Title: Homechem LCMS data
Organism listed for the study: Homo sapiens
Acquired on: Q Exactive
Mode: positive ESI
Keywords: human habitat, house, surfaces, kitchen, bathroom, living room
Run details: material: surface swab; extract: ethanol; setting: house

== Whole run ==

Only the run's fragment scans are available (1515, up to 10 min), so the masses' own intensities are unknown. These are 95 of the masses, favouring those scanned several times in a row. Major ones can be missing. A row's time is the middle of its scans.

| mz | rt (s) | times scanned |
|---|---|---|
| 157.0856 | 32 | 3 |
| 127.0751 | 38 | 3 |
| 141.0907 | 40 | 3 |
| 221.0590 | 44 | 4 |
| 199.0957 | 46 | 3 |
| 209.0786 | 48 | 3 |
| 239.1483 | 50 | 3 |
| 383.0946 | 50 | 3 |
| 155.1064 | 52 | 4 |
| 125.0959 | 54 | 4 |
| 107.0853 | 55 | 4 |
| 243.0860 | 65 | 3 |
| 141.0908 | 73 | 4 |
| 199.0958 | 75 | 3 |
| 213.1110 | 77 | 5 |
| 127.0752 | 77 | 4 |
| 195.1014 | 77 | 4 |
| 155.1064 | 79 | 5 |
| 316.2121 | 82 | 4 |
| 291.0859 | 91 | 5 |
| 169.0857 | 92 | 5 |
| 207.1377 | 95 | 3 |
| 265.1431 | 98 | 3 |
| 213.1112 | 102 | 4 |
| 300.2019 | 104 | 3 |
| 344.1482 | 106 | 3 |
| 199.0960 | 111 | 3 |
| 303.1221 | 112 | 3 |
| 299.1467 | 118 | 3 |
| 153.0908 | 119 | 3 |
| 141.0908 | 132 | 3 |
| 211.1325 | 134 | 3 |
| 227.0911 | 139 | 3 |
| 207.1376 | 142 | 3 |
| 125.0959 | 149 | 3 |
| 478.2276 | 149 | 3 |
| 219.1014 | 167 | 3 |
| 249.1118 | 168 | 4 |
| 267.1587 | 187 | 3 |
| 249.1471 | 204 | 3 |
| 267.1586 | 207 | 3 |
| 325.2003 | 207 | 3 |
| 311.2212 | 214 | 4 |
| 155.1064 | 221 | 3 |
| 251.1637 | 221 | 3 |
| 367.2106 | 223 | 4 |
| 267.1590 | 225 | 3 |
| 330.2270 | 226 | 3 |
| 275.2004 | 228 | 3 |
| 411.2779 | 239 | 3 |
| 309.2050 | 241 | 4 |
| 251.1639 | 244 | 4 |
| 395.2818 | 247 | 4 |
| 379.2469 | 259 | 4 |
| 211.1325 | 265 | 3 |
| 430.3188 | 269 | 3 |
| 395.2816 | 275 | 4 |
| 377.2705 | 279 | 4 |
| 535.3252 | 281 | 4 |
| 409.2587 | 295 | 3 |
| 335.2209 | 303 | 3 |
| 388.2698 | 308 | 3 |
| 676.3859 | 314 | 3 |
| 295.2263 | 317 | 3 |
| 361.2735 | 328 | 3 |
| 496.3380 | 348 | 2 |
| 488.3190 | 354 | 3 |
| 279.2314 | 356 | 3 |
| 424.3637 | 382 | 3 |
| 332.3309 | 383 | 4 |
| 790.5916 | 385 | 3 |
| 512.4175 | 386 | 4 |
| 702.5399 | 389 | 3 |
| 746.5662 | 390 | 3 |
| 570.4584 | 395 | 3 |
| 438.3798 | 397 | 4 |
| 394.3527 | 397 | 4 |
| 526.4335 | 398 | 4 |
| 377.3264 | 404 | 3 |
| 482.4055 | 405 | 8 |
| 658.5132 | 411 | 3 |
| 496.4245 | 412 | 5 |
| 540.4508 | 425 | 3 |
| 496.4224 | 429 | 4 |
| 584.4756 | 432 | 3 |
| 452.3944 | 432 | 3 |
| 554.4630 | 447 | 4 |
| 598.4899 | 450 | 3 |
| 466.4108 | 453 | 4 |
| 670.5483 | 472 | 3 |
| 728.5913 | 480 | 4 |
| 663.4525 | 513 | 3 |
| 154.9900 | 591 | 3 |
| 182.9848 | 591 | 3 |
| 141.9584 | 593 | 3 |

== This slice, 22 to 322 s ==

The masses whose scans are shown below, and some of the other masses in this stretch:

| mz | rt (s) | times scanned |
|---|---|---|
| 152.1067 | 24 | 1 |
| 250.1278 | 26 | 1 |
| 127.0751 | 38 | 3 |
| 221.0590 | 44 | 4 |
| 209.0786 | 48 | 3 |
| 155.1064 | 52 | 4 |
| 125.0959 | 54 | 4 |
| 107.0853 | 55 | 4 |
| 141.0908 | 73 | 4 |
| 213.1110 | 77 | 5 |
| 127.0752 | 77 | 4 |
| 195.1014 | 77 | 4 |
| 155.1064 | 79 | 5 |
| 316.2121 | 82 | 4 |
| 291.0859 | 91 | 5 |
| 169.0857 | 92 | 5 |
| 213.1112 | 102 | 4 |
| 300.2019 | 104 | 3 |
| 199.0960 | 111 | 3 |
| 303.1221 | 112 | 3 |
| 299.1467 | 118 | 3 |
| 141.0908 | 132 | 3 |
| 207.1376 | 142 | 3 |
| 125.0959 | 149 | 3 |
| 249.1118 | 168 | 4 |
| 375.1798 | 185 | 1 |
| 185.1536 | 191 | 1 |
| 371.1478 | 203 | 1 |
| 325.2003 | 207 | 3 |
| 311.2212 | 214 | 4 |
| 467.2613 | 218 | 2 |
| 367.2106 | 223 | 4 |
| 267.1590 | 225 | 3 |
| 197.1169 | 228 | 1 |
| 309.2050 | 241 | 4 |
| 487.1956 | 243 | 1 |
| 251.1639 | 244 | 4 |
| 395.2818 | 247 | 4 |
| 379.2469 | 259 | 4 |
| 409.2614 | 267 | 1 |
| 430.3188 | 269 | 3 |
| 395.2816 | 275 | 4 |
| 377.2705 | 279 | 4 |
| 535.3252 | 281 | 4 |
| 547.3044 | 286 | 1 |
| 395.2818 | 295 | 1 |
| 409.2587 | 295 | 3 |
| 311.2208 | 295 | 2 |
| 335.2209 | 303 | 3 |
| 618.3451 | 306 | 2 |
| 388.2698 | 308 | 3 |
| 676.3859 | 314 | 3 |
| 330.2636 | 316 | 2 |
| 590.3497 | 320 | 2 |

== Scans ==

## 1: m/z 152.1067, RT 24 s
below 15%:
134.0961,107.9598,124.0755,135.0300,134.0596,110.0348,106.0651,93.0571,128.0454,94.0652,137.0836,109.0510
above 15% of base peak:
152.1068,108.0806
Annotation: Likely formula C9H13NO ([M+H]+, ion C9H14NO+).
Fragment ions: 152.1068 C9H14NO+ (precursor); 134.0961 C9H12N+ (loss of H2O); 124.0755 C7H10NO+ (loss of C2H4); 108.0806 C7H10N+ (loss of C2H4O); 106.0651 C7H8N+ (loss of C2H6O); 94.0652 C6H8N+ (loss of C3H6O)

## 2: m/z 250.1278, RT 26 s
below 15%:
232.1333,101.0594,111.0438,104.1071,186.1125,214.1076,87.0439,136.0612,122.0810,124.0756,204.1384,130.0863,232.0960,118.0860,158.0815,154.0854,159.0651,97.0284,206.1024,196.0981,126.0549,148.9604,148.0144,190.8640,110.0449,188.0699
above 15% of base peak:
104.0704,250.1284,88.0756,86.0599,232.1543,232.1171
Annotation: The ion is C10H20NO6+. This ion alone may not settle the call.
Fragment ions: 250.1284 C10H20NO6+ (precursor); 232.1171 C10H18NO5+ (loss of H2O); 214.1076 C10H16NO4+ (loss of 2 H2O); 206.1024 C8H16NO5+ (loss of C2H4O); 186.1125 C9H16NO3+ (loss of CH2O2 + H2O); 159.0651 C7H11O4+ (loss of C3H9NO2); 158.0815 C7H12NO3+ (loss of C3H8O3); 154.0854 C8H12NO2+; 130.0863 C6H12NO2+; 124.0756 C7H10NO+; 122.0810 C4H12NO3+; 118.0860 C5H12NO2+; 111.0438 C6H7O2+; 104.1071 C5H14NO+; 104.0704 C4H10NO2+; 101.0594 C5H9O2+; 97.0284 C5H5O2+; 88.0756 C4H10NO+; 87.0439 C4H7O2+; 86.0599 C4H8NO+

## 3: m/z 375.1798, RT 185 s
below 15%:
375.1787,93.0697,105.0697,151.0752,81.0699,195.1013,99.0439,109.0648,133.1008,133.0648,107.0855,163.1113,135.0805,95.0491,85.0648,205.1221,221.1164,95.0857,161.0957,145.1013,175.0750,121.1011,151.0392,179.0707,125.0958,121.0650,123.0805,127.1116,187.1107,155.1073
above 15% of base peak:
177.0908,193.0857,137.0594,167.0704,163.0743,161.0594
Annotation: The ion is C21H27O6+.
Fragment ions: 375.1787 C21H27O6+ (precursor); 221.1164 C13H17O3+; 205.1221 C13H17O2+; 195.1013 C11H15O3+; 193.0857 C11H13O3+; 187.1107 C13H15O+; 179.0707 C10H11O3+; 177.0908 C11H13O2+; 175.0750 C11H11O2+; 167.0704 C9H11O3+; 163.1113 C11H15O+; 163.0743 C10H11O2+; 161.0957 C11H13O+; 161.0594 C10H9O2+; 155.1073 C9H15O2+; 151.0752 C9H11O2+; 151.0392 C8H7O3+; 145.1013 C11H13+; 137.0594 C8H9O2+; 135.0805 C9H11O+; 133.1008 C10H13+; 133.0648 C9H9O+; 127.1116 C8H15O+; 125.0958 C8H13O+; 123.0805 C8H11O+; 121.1011 C9H13+; 121.0650 C8H9O+; 109.0648 C7H9O+; 107.0855 C8H11+; 105.0697 C8H9+; 99.0439 C5H7O2+; 95.0857 C7H11+; 95.0491 C6H7O+; 93.0697 C7H9+; 85.0648 C5H9O+; 81.0699 C6H9+

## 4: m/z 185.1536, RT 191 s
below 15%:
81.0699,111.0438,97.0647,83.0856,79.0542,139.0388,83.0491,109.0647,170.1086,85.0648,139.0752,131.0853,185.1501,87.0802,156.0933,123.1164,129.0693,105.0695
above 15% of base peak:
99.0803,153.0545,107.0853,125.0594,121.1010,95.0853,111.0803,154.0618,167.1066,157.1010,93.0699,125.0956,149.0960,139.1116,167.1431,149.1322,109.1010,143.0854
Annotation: Likely formula C11H20O2 ([M+H]+, ion C11H21O2+).
Fragment ions: 167.1431 C11H19O+ (loss of H2O); 149.1322 C11H17+ (loss of 2 H2O); 139.1116 C9H15O+ (loss of C2H6O); 125.0956 C8H13O+ (loss of C3H8O); 123.1164 C9H15+ (loss of C2H6O2); 121.1010 C9H13+; 111.0803 C7H11O+ (loss of C4H10O); 109.1010 C8H13+ (loss of C3H8O2); 107.0853 C8H11+; 105.0695 C8H9+; 99.0803 C6H11O+ (loss of C5H10O); 97.0647 C6H9O+ (loss of C5H12O); 95.0853 C7H11+ (loss of C4H10O2); 93.0699 C7H9+; 87.0802 C5H11O+ (loss of C6H10O); 85.0648 C5H9O+; 83.0856 C6H11+; 83.0491 C5H7O+; 81.0699 C6H9+; 79.0542 C6H7+

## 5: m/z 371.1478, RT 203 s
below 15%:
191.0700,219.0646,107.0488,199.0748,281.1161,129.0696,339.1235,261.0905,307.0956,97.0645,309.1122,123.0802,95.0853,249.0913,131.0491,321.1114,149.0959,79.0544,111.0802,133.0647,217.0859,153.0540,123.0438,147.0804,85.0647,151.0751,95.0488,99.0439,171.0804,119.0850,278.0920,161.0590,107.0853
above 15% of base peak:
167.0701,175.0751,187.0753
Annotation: Ion formula probably C21H23O6+.
Fragment ions: 339.1235 C20H19O5+ (loss of CH4O); 321.1114 C20H17O4+; 309.1122 C19H17O4+ (loss of C2H6O2); 307.0956 C19H15O4+; 281.1161 C18H17O3+ (loss of C3H6O3); 261.0905 C18H13O2+; 249.0913 C17H13O2+; 219.0646 C12H11O4+; 217.0859 C13H13O3+; 199.0748 C13H11O2+; 191.0700 C11H11O3+; 187.0753 C12H11O2+; 175.0751 C11H11O2+; 171.0804 C12H11O+; 167.0701 C9H11O3+; 153.0540 C8H9O3+; 151.0751 C9H11O2+; 149.0959 C10H13O+; 147.0804 C10H11O+; 133.0647 C9H9O+; 131.0491 C9H7O+; 129.0696 C10H9+; 123.0802 C8H11O+; 123.0438 C7H7O2+; 119.0850 C9H11+; 111.0802 C7H11O+; 107.0488 C7H7O+; 99.0439 C5H7O2+; 97.0645 C6H9O+; 95.0853 C7H11+; 95.0488 C6H7O+; 85.0647 C5H9O+; 79.0544 C6H7+

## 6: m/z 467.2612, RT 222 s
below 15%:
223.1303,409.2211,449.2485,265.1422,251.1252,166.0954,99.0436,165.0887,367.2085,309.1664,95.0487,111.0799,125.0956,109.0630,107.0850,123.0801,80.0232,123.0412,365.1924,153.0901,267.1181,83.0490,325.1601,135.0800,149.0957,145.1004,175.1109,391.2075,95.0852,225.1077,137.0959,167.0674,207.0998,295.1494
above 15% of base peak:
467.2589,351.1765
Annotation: Likely formula C23H40O8 ([M+Na]+, ion C23H40NaO8+).
Fragment ions: 467.2589 C23H40NaO8+ (precursor); 391.2075 C20H32NaO6+ (loss of C3H8O2); 367.2085 C18H32NaO6+; 365.1924 C18H30NaO6+; 351.1765 C17H28NaO6+; 309.1664 C15H26NaO5+; 265.1422 C15H21O4+; 251.1252 C12H20NaO4+; 223.1303 C11H20NaO3+; 207.0998 C10H16NaO3+; 175.1109 C12H15O+; 167.0674 C7H12NaO3+; 165.0887 C8H14NaO2+; 153.0901 C9H13O2+; 149.0957 C10H13O+; 145.1004 C11H13+; 137.0959 C9H13O+; 135.0800 C9H11O+; 125.0956 C8H13O+; 123.0801 C8H11O+; 123.0412 C5H8NaO2+; 111.0799 C7H11O+; 109.0630 C5H10NaO+; 107.0850 C8H11+; 99.0436 C5H7O2+; 95.0852 C7H11+; 95.0487 C6H7O+; 83.0490 C5H7O+

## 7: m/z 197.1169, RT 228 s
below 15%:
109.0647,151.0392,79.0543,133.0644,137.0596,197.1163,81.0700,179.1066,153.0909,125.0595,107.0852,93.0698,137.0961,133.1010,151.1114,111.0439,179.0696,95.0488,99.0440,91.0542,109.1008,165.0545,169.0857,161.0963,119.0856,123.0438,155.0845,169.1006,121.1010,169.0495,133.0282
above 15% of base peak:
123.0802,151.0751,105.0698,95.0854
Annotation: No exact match. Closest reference: 5-phenylvaleric acid, O=C(O)CCCCc1ccccc1 ([M+H]+ 179.1067), shifted by +18.0106 (+H2O). Ion formula C11H17O3+. The scaffold is a hypothesis.
Fragment ions: 197.1163 C11H17O3+ (precursor); 179.1066 C11H15O2+ (loss of H2O); 169.0857 C9H13O3+ (loss of C2H4); 161.0963 C11H13O+ (loss of 2 H2O); 153.0909 C9H13O2+ (loss of C2H4O); 151.1114 C10H15O+ (loss of CH2O2); 151.0751 C9H11O2+ (loss of C2H6O); 137.0961 C9H13O+ (loss of C2H4O2); 137.0596 C8H9O2+ (loss of C3H8O); 133.1010 C10H13+ (loss of CH2O2 + H2O); 133.0644 C9H9O+; 125.0595 C7H9O2+ (loss of C4H8O); 123.0802 C8H11O+ (loss of C3H6O2); 123.0438 C7H7O2+ (loss of C4H10O); 121.1010 C9H13+ (loss of C2H4O3); 119.0856 C9H11+ (loss of C2H6O3); 109.1008 C8H13+ (loss of C3H4O3); 109.0647 C7H9O+ (loss of C4H8O2); 105.0698 C8H9+ (loss of C3H8O3); 95.0854 C7H11+; 95.0488 C6H7O+; 93.0698 C7H9+; 91.0542 C7H7+; 81.0700 C6H9+; 79.0543 C6H7+

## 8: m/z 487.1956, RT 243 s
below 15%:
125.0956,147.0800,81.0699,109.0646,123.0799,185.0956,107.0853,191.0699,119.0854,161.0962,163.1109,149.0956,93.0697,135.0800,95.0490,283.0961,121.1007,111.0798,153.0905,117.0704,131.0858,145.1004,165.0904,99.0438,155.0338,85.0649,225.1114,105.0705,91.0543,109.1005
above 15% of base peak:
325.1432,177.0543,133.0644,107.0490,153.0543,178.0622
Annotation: Level 4: C26H31O9+.
Fragment ions: 325.1432 C20H21O4+; 283.0961 C17H15O4+; 225.1114 C12H17O4+; 191.0699 C11H11O3+; 185.0956 C13H13O+; 178.0622 C10H10O3+•; 177.0543 C10H9O3+; 165.0904 C10H13O2+; 163.1109 C11H15O+; 161.0962 C11H13O+; 155.0338 C7H7O4+; 153.0905 C9H13O2+; 153.0543 C8H9O3+; 149.0956 C10H13O+; 147.0800 C10H11O+; 145.1004 C11H13+; 135.0800 C9H11O+; 133.0644 C9H9O+; 131.0858 C10H11+; 125.0956 C8H13O+; 123.0799 C8H11O+; 121.1007 C9H13+; 119.0854 C9H11+; 117.0704 C9H9+; 111.0798 C7H11O+; 109.1005 C8H13+; 109.0646 C7H9O+; 107.0853 C8H11+; 107.0490 C7H7O+; 105.0705 C8H9+; 99.0438 C5H7O2+; 95.0490 C6H7O+; 93.0697 C7H9+; 91.0543 C7H7+; 85.0649 C5H9O+; 81.0699 C6H9+

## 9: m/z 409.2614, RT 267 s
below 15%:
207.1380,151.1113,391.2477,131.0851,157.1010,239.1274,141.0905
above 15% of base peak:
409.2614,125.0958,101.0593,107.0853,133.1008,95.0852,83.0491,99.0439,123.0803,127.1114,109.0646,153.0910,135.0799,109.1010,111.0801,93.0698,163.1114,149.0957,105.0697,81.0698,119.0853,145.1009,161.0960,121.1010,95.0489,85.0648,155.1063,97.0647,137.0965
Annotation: Ion C20H41O6S+; neutral C20H40O6S, RDBE 1; structure open.
Fragment ions: 409.2614 C20H41O6S+ (precursor); 207.1380 C13H19O2+; 163.1114 C11H15O+; 161.0960 C11H13O+; 157.1010 C12H13+; 155.1063 C9H15O2+; 153.0910 C9H13O2+; 151.1113 C10H15O+; 149.0957 C10H13O+; 145.1009 C11H13+; 141.0905 C8H13O2+; 137.0965 C9H13O+; 135.0799 C9H11O+; 133.1008 C10H13+; 131.0851 C10H11+; 127.1114 C8H15O+; 125.0958 C8H13O+; 123.0803 C8H11O+; 121.1010 C9H13+; 119.0853 C9H11+; 111.0801 C7H11O+; 109.1010 C8H13+; 109.0646 C7H9O+; 107.0853 C8H11+; 105.0697 C8H9+; 101.0593 C5H9O2+; 99.0439 C5H7O2+; 97.0647 C6H9O+; 95.0852 C7H11+; 95.0489 C6H7O+; 93.0698 C7H9+; 85.0648 C5H9O+; 83.0491 C5H7O+; 81.0698 C6H9+

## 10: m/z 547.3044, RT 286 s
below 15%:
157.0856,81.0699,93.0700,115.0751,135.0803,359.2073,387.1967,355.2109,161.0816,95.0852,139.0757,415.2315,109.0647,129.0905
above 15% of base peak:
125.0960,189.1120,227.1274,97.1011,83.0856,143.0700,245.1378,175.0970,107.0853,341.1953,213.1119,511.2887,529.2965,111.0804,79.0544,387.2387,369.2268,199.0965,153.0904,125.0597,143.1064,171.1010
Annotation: Formula only (level 4): ion C34H43O6+; adduct uncertain.
Fragment ions: 369.2268 C20H33O6+; 355.2109 C19H31O6+; 341.1953 C18H29O6+; 245.1378 C12H21O5+; 227.1274 C12H19O4+; 213.1119 C11H17O4+; 199.0965 C10H15O4+; 189.1120 C9H17O4+; 175.0970 C8H15O4+; 171.1010 C9H15O3+; 161.0816 C7H13O4+; 157.0856 C8H13O3+; 153.0904 C9H13O2+; 143.1064 C8H15O2+; 143.0700 C7H11O3+; 139.0757 C8H11O2+; 135.0803 C9H11O+; 129.0905 C7H13O2+; 125.0960 C8H13O+; 125.0597 C7H9O2+; 115.0751 C6H11O2+; 111.0804 C7H11O+; 109.0647 C7H9O+; 107.0853 C8H11+; 97.1011 C7H13+; 95.0852 C7H11+; 93.0700 C7H9+; 83.0856 C6H11+; 81.0699 C6H9+; 79.0544 C6H7+

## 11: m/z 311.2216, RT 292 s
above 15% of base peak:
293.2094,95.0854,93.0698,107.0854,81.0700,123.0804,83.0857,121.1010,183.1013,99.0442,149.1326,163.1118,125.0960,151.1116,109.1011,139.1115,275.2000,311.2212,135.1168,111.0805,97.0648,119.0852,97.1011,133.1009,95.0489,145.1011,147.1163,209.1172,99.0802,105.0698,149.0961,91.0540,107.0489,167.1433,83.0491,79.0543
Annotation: The ion is C18H31O4+.
Fragment ions: 311.2212 C18H31O4+ (precursor); 275.2000 C18H27O2+ (loss of 2 H2O); 209.1172 C12H17O3+; 183.1013 C10H15O3+; 167.1433 C11H19O+; 163.1118 C11H15O+; 151.1116 C10H15O+; 149.1326 C11H17+; 149.0961 C10H13O+; 147.1163 C11H15+; 145.1011 C11H13+; 139.1115 C9H15O+; 135.1168 C10H15+; 133.1009 C10H13+; 125.0960 C8H13O+; 123.0804 C8H11O+; 121.1010 C9H13+; 119.0852 C9H11+; 111.0805 C7H11O+; 109.1011 C8H13+; 107.0854 C8H11+; 107.0489 C7H7O+; 105.0698 C8H9+; 99.0802 C6H11O+; 99.0442 C5H7O2+; 97.1011 C7H13+; 97.0648 C6H9O+; 95.0854 C7H11+; 95.0489 C6H7O+; 93.0698 C7H9+; 91.0540 C7H7+; 83.0857 C6H11+; 83.0491 C5H7O+; 81.0700 C6H9+; 79.0543 C6H7+
Structure candidates for C18H30O4 [M+H]+, most likely first: Sterebin A, CC(=O)C=CC1C(C)(O)C(O)C(O)C2C(C)(C)CCCC21C: 0.17; not listed: 0.83

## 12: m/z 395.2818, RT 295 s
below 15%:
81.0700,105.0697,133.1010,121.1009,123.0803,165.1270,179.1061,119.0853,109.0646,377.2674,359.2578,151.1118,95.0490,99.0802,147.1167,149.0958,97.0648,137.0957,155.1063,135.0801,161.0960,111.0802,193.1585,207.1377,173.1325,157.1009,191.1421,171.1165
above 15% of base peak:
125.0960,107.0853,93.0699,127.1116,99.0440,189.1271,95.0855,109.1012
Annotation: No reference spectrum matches. Tentative formulas, best first: C20H43O5S+, score 0.25; C22H40N2O2P+, score 0.12. Low-mass fragments fit 173.1325 C13H17+, 171.1165 C13H15+, 165.1270 C11H17O+, 157.1009 C12H13+, 155.1063 C9H15O2+, 151.1118 C10H15O+, 149.0958 C10H13O+, 147.1167 C11H15+, 137.0957 C9H13O+, 135.0801 C9H11O+, 133.1010 C10H13+, 127.1116 C8H15O+, 125.0960 C8H13O+, 123.0803 C8H11O+, 121.1009 C9H13+, 119.0853 C9H11+, 111.0802 C7H11O+, 109.1012 C8H13+, 109.0646 C7H9O+, 107.0853 C8H11+, 105.0697 C8H9+, 99.0802 C6H11O+, 99.0440 C5H7O2+, 97.0648 C6H9O+, 95.0855 C7H11+, 95.0490 C6H7O+, 93.0699 C7H9+, 81.0700 C6H9+.

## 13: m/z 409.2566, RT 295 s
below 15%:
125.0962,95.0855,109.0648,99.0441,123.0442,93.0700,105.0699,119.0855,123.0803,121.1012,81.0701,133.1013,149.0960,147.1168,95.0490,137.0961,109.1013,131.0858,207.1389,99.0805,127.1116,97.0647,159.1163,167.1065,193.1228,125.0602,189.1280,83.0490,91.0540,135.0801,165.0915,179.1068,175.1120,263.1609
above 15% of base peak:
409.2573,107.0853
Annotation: Ion formula probably C23H37O6+. A better scan would help confirm this.
Fragment ions: 409.2573 C23H37O6+ (precursor); 193.1228 C12H17O2+; 189.1280 C13H17O+; 179.1068 C11H15O2+; 175.1120 C12H15O+; 167.1065 C10H15O2+; 165.0915 C10H13O2+; 159.1163 C12H15+; 149.0960 C10H13O+; 147.1168 C11H15+; 137.0961 C9H13O+; 135.0801 C9H11O+; 133.1013 C10H13+; 131.0858 C10H11+; 127.1116 C8H15O+; 125.0962 C8H13O+; 125.0602 C7H9O2+; 123.0803 C8H11O+; 123.0442 C7H7O2+; 121.1012 C9H13+; 119.0855 C9H11+; 109.1013 C8H13+; 109.0648 C7H9O+; 107.0853 C8H11+; 105.0699 C8H9+; 99.0805 C6H11O+; 99.0441 C5H7O2+; 97.0647 C6H9O+; 95.0855 C7H11+; 95.0490 C6H7O+; 93.0700 C7H9+; 91.0540 C7H7+; 83.0490 C5H7O+; 81.0701 C6H9+

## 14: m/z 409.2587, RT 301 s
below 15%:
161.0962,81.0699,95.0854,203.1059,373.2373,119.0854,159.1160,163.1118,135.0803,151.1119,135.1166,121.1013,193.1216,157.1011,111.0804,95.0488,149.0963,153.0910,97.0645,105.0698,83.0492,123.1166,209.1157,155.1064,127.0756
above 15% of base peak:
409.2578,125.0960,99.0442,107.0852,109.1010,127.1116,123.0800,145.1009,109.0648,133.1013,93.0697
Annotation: The ion is C23H37O6+. A better scan would help confirm this.
Fragment ions: 409.2578 C23H37O6+ (precursor); 373.2373 C23H33O4+ (loss of 2 H2O); 203.1059 C13H15O2+; 193.1216 C12H17O2+; 163.1118 C11H15O+; 161.0962 C11H13O+; 159.1160 C12H15+; 157.1011 C12H13+; 155.1064 C9H15O2+; 153.0910 C9H13O2+; 151.1119 C10H15O+; 149.0963 C10H13O+; 145.1009 C11H13+; 135.1166 C10H15+; 135.0803 C9H11O+; 133.1013 C10H13+; 127.1116 C8H15O+; 127.0756 C7H11O2+; 125.0960 C8H13O+; 123.1166 C9H15+; 123.0800 C8H11O+; 121.1013 C9H13+; 119.0854 C9H11+; 111.0804 C7H11O+; 109.1010 C8H13+; 109.0648 C7H9O+; 107.0852 C8H11+; 105.0698 C8H9+; 99.0442 C5H7O2+; 97.0645 C6H9O+; 95.0854 C7H11+; 95.0488 C6H7O+; 93.0697 C7H9+; 83.0492 C5H7O+; 81.0699 C6H9+

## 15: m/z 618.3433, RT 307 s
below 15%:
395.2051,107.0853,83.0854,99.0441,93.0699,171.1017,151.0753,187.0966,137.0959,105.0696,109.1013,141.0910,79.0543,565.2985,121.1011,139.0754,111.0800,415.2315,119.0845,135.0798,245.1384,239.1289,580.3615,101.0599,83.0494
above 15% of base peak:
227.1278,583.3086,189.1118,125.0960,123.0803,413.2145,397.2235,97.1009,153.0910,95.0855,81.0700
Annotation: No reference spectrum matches. No confident formula. Low-mass fragments fit 171.1017 C9H15O3+, 153.0910 C9H13O2+, 151.0753 C9H11O2+, 141.0910 C8H13O2+, 139.0754 C8H11O2+, 137.0959 C9H13O+, 135.0798 C9H11O+, 125.0960 C8H13O+, 123.0803 C8H11O+, 121.1011 C9H13+, 111.0800 C7H11O+, 109.1013 C8H13+, 107.0853 C8H11+, 105.0696 C8H9+, 101.0599 C5H9O2+, 99.0441 C5H7O2+, 97.1009 C7H13+, 95.0855 C7H11+, 93.0699 C7H9+, 83.0854 C6H11+, 83.0494 C5H7O+, 81.0700 C6H9+, 79.0543 C6H7+.

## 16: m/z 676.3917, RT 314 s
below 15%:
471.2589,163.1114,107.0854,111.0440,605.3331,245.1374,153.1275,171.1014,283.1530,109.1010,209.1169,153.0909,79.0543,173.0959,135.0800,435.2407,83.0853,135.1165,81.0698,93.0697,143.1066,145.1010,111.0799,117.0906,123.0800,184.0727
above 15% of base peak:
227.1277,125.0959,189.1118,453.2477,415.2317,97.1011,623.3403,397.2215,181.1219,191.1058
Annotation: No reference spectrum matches. Tentative formulas, best first: C33H58NO13+, score 0.13. Low-mass fragments fit 171.1014 C9H15O3+, 163.1114 C11H15O+, 153.1275 C10H17O+, 153.0909 C9H13O2+, 135.0800 C9H11O+, 125.0959 C8H13O+, 111.0440 C6H7O2+, 109.1010 C8H13+, 107.0854 C8H11+, 97.1011 C7H13+, 83.0853 C6H11+, 79.0543 C6H7+.

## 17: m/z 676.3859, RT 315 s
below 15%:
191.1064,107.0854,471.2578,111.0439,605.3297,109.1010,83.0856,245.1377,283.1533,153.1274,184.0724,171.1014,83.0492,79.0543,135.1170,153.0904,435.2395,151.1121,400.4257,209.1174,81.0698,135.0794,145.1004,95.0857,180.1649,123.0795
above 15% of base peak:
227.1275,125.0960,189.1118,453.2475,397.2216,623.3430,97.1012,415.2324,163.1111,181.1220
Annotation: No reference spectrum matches. No confident formula. Low-mass fragments fit 171.1014 C9H15O3+, 153.1274 C10H17O+, 135.1170 C10H15+, 125.0960 C8H13O+, 111.0439 C6H7O2+, 109.1010 C8H13+, 107.0854 C8H11+, 97.1012 C7H13+, 83.0856 C6H11+, 83.0492 C5H7O+, 79.0543 C6H7+.

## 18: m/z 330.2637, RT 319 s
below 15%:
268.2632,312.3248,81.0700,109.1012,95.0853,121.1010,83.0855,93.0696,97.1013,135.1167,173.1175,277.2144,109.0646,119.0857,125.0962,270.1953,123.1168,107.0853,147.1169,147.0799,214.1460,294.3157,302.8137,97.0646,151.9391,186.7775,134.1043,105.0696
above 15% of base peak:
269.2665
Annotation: Likely formula C18H32O4 ([M+NH4]+, ion C18H36NO4+). Some main peaks are unassigned, so the spectrum may be mixed.

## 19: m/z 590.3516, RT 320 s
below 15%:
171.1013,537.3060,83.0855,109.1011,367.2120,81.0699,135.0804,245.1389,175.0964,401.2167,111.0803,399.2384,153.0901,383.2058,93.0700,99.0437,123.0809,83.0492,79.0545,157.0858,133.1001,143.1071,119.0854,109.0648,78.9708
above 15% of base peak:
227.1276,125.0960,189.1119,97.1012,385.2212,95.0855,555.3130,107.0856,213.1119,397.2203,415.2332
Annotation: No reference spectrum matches. Tentative formulas, best first: C29H52NO11+, score 0.40. Losses from the precursor: H2O + NH3 to 555.3130. Low-mass fragments fit 171.1013 C9H15O3+, 157.0858 C8H13O3+, 135.0804 C9H11O+, 125.0960 C8H13O+, 123.0809 C8H11O+, 111.0803 C7H11O+, 109.1011 C8H13+, 107.0856 C8H11+, 99.0437 C5H7O2+, 97.1012 C7H13+, 95.0855 C7H11+, 93.0700 C7H9+, 83.0855 C6H11+, 83.0492 C5H7O+, 81.0699 C6H9+, 79.0545 C6H7+.

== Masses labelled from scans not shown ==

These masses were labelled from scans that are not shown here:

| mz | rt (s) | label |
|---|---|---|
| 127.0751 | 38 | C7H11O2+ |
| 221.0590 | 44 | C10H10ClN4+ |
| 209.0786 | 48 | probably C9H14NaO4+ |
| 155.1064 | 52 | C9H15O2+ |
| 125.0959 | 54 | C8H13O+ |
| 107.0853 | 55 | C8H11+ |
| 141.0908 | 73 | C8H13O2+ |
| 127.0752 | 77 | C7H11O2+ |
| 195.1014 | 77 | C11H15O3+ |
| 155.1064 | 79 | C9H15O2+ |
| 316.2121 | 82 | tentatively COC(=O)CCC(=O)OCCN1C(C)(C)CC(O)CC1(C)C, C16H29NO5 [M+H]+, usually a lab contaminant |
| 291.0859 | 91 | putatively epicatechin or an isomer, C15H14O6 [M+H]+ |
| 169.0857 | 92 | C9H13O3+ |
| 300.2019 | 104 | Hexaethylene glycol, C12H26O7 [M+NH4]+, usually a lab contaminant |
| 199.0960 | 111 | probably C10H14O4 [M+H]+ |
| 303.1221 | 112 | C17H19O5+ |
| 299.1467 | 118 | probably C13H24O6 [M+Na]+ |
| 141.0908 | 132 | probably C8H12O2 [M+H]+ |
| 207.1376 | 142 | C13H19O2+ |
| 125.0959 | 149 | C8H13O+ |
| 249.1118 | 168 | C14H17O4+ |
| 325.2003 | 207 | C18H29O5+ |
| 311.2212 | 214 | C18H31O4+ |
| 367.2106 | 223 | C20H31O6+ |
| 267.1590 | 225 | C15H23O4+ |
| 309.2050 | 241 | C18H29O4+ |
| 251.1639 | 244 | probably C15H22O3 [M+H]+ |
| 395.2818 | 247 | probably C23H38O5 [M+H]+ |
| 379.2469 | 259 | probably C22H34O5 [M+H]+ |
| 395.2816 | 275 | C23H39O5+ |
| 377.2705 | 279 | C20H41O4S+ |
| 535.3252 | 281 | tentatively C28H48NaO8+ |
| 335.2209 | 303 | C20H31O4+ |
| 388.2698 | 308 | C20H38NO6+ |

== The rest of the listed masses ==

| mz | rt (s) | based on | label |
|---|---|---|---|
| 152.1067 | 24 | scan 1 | probably C9H13NO [M+H]+ |
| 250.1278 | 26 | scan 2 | probably C10H20NO6+ |
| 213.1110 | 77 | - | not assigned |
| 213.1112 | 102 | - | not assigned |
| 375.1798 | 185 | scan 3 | C21H27O6+ |
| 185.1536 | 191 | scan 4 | probably C11H20O2 [M+H]+ |
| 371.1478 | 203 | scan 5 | tentatively C21H23O6+ |
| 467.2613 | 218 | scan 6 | probably C23H40O8 [M+Na]+ |
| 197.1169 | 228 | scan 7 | C11H17O3+ |
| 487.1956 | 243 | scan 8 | C26H31O9+ |
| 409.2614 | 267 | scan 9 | C20H41O6S+ |
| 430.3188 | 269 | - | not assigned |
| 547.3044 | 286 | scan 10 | C34H43O6+ |
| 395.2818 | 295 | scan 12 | not assigned |
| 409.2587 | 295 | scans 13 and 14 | tentatively C23H37O6+ |
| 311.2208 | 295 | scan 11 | C18H31O4+ |
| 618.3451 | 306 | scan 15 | not assigned |
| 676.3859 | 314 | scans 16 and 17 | not assigned |
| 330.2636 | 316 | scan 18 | probably C18H32O4 [M+NH4]+ (the spectrum may be mixed) |
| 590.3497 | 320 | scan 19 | not assigned |